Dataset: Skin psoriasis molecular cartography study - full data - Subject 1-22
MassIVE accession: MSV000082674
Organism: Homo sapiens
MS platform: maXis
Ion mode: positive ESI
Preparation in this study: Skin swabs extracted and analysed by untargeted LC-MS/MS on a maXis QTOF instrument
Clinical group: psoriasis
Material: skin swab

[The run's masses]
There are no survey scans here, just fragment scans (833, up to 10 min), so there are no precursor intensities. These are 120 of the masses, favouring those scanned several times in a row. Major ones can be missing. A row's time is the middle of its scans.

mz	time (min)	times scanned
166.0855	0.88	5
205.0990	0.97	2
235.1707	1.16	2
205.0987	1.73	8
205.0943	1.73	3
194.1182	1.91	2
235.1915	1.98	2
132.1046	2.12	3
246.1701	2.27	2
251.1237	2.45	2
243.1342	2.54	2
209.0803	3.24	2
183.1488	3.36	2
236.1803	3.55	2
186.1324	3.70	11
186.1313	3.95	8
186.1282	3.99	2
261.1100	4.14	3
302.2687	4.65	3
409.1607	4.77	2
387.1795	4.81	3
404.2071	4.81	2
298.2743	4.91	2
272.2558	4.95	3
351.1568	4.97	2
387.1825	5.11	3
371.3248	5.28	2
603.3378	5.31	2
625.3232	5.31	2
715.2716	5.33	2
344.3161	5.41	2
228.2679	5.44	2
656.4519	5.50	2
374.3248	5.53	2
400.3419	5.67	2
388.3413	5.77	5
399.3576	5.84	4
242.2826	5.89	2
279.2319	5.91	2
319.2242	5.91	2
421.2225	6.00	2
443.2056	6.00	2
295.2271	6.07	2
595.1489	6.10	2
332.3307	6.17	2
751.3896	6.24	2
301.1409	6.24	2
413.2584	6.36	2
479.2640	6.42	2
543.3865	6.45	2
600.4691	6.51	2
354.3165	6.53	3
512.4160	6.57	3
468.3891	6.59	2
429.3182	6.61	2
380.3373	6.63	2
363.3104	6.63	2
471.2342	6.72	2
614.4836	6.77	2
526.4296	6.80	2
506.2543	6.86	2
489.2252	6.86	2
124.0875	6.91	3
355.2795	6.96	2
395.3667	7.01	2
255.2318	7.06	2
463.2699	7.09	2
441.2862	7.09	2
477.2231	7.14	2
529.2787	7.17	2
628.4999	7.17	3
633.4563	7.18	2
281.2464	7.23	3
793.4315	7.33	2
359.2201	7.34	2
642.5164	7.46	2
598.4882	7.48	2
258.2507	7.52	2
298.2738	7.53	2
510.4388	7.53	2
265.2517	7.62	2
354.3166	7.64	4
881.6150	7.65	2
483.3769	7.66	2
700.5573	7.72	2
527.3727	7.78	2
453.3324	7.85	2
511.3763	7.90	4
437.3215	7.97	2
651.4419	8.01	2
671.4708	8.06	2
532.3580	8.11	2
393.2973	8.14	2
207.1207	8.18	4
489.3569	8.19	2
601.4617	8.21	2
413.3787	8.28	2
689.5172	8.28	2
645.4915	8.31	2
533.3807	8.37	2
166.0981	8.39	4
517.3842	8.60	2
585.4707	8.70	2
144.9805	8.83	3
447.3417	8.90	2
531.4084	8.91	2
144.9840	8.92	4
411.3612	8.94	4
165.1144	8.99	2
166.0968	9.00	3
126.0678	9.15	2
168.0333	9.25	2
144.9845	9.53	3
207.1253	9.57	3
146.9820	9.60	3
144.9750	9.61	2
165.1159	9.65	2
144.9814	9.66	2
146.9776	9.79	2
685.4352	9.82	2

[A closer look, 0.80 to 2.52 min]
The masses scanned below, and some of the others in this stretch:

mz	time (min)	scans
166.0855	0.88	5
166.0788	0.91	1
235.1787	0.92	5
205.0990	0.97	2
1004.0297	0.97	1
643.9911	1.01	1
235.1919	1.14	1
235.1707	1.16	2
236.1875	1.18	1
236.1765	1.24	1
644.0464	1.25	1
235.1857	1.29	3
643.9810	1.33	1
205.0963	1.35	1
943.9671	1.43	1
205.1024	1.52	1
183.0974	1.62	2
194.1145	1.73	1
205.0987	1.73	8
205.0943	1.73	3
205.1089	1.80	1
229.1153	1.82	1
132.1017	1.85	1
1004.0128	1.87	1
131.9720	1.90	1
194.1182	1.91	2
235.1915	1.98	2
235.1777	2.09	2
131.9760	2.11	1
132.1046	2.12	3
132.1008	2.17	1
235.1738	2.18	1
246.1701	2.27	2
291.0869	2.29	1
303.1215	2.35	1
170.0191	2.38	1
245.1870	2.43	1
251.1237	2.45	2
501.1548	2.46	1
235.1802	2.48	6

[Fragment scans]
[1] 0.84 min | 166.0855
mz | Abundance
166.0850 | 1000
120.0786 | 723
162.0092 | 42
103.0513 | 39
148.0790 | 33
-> Best ion formula, uncertain: C9H12NO2+. This scan alone may not settle the call.

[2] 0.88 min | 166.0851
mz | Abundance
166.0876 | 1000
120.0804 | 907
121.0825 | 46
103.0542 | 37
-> [M+H]+ of C9H11NO2, probably Phenylalanine, NC(Cc1ccccc1)C(=O)O. Class: Carboxylic acids and derivatives. This scan alone may not settle the call.
Assigned peaks:
- 103.0542: C8H7+ loss of CH5NO2
- 120.0804: C8H10N+ phenylalanine immonium
- 166.0876: C9H12NO2+ (precursor)
Possible structures for C9H11NO2 [M+H]+ (probability):
- Phenylalanine, NC(Cc1ccccc1)C(=O)O, p=0.83
- other, p=0.17

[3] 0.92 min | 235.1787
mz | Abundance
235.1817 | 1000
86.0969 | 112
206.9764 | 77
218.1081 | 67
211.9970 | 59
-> Best ion formula, uncertain: C14H23N2O+.

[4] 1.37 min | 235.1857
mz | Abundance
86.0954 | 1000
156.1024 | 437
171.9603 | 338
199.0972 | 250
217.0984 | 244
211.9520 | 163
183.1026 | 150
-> Not annotated.

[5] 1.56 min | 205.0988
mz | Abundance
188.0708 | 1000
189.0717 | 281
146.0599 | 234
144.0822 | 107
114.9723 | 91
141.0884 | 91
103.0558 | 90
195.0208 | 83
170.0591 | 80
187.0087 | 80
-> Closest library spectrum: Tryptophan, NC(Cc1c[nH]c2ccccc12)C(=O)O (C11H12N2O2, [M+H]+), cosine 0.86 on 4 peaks; too weak to name it.

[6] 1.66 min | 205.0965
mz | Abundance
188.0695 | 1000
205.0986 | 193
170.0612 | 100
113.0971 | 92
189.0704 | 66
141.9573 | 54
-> [M+H]+ of C11H12N2O2, probably Tryptophan, NC(Cc1c[nH]c2ccccc12)C(=O)O. Class: Indoles and derivatives.
Assigned peaks:
- 170.0612: C11H8NO+ loss of H2O + NH3
- 188.0695: C11H10NO2+ loss of NH3
- 205.0986: C11H13N2O2+ (precursor)
Possible structures for C11H12N2O2 [M+H]+ (probability):
- Tryptophan, NC(Cc1c[nH]c2ccccc12)C(=O)O, p=0.76
- other, p=0.24

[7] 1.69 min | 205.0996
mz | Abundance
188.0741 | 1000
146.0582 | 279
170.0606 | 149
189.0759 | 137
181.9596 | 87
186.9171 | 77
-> Precursor loses NH3 to 188.0741. Ranked ion formulas (unconfirmed): C8H17N2O2S+, score 0.33.

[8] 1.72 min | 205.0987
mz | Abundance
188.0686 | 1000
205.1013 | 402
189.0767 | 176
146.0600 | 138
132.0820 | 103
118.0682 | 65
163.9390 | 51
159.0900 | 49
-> Composition C11H13N2O2+; not identified further. This scan alone may not settle the call.

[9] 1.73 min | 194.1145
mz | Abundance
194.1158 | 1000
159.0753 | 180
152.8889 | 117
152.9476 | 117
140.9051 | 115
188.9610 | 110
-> Best ion formula, uncertain: C9H17NNaO2+. Another ion of the same compound would help confirm this.

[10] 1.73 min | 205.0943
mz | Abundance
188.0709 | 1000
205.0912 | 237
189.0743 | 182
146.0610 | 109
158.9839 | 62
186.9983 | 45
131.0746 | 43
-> Best ion formula, uncertain: C9H14N2NaO2+. Another ion of the same compound would help confirm this.

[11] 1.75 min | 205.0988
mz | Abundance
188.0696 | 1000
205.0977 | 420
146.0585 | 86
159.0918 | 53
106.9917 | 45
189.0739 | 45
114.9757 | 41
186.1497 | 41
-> Tentatively Tryptophan, NC(Cc1c[nH]c2ccccc12)C(=O)O (C11H12N2O2, [M+H]+). This scan alone may not settle the call.
Assigned peaks:
- 159.0918: C10H11N2+ loss of CH2O2
- 188.0696: C11H10NO2+ loss of NH3
- 205.0977: C11H13N2O2+ (precursor)
Possible structures for C11H12N2O2 [M+H]+ (probability):
- Tryptophan, NC(Cc1c[nH]c2ccccc12)C(=O)O, p=0.63
- 2-(1H-indol-3-ylmethylamino)acetic acid, O=C(O)CNCc1c[nH]c2ccccc12, p=0.04
- other, p=0.33

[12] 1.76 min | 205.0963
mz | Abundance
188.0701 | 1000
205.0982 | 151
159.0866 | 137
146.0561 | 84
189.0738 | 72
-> Tentatively Tryptophan, NC(Cc1c[nH]c2ccccc12)C(=O)O (C11H12N2O2, [M+H]+). This scan alone may not settle the call.
Assigned peaks:
- 188.0701: C11H10NO2+ loss of NH3
- 205.0982: C11H13N2O2+ (precursor)
Possible structures for C11H12N2O2 [M+H]+ (probability):
- Tryptophan, NC(Cc1c[nH]c2ccccc12)C(=O)O, p=0.66
- 2-(1H-indol-3-ylmethylamino)acetic acid, O=C(O)CNCc1c[nH]c2ccccc12, p=0.04
- other, p=0.30

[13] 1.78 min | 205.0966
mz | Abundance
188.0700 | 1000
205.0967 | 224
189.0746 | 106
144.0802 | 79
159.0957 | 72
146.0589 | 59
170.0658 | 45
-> [M+H]+ of C11H12N2O2, probably Tryptophan, NC(Cc1c[nH]c2ccccc12)C(=O)O. Class: Indoles and derivatives. This scan alone may not settle the call.
Assigned peaks:
- 144.0802: C10H10N+ loss of CH3NO2
- 146.0589: C9H8NO+ loss of C2H5NO
- 188.0700: C11H10NO2+ loss of NH3
- 205.0967: C11H13N2O2+ (precursor)
Possible structures for C11H12N2O2 [M+H]+ (probability):
- Tryptophan, NC(Cc1c[nH]c2ccccc12)C(=O)O, p=0.72
- other, p=0.28

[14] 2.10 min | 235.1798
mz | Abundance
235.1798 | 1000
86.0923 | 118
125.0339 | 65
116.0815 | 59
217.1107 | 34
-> Best ion formula, uncertain: C14H23N2O+.

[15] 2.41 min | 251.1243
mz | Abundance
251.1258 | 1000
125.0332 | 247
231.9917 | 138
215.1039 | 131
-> Best ion formula, uncertain: C12H20NaO4+. This scan alone may not settle the call.

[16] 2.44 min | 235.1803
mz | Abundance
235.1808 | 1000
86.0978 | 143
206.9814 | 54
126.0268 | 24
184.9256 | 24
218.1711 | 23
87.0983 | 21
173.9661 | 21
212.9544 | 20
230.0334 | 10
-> C14H23N2O+; most likely C14H22N2O as [M+H]+. No structure assigned.

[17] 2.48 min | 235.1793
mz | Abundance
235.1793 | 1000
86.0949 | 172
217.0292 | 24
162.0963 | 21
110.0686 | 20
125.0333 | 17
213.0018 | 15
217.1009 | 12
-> Composition C14H23N2O+; not identified further. This scan alone may not settle the call.

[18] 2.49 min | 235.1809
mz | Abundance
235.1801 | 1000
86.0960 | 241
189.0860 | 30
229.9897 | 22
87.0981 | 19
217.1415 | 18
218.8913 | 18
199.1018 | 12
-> C14H23N2O+; most likely C14H22N2O as [M+H]+. No structure assigned.
Assigned peaks:
- 86.0960: C5H12N+ loss of C9H11NO
- 235.1801: C14H23N2O+ (precursor)

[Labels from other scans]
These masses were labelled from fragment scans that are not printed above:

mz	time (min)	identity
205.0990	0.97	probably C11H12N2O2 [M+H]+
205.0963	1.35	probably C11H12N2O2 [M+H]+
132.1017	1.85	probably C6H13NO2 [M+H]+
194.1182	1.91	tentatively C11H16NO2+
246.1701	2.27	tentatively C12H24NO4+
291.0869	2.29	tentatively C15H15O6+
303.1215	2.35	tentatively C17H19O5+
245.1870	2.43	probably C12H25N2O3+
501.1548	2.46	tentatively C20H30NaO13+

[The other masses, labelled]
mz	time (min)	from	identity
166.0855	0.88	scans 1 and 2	likely Phenylalanine, C9H11NO2 [M+H]+
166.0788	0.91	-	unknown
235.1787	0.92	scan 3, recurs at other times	tentatively C14H23N2O+ (perhaps background, or a peak's tail)
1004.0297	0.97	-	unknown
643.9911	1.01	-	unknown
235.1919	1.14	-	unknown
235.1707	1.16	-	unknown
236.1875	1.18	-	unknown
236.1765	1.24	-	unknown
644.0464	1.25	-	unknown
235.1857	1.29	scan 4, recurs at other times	unknown (perhaps background, or a peak's tail)
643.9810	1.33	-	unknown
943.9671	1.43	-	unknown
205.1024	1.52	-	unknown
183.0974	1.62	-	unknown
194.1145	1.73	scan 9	tentatively C9H17NNaO2+
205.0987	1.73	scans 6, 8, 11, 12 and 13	likely Tryptophan, C11H12N2O2 [M+H]+
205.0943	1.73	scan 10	tentatively C9H14N2NaO2+
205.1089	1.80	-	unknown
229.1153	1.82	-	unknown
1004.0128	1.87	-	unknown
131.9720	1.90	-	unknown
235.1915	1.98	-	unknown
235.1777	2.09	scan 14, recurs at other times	tentatively C14H23N2O+ (perhaps background, or a peak's tail)
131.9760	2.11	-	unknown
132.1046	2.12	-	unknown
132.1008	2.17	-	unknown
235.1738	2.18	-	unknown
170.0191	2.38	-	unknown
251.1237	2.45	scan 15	tentatively C12H20NaO4+
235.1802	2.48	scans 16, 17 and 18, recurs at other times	probably C14H22N2O [M+H]+ (perhaps background, or a peak's tail)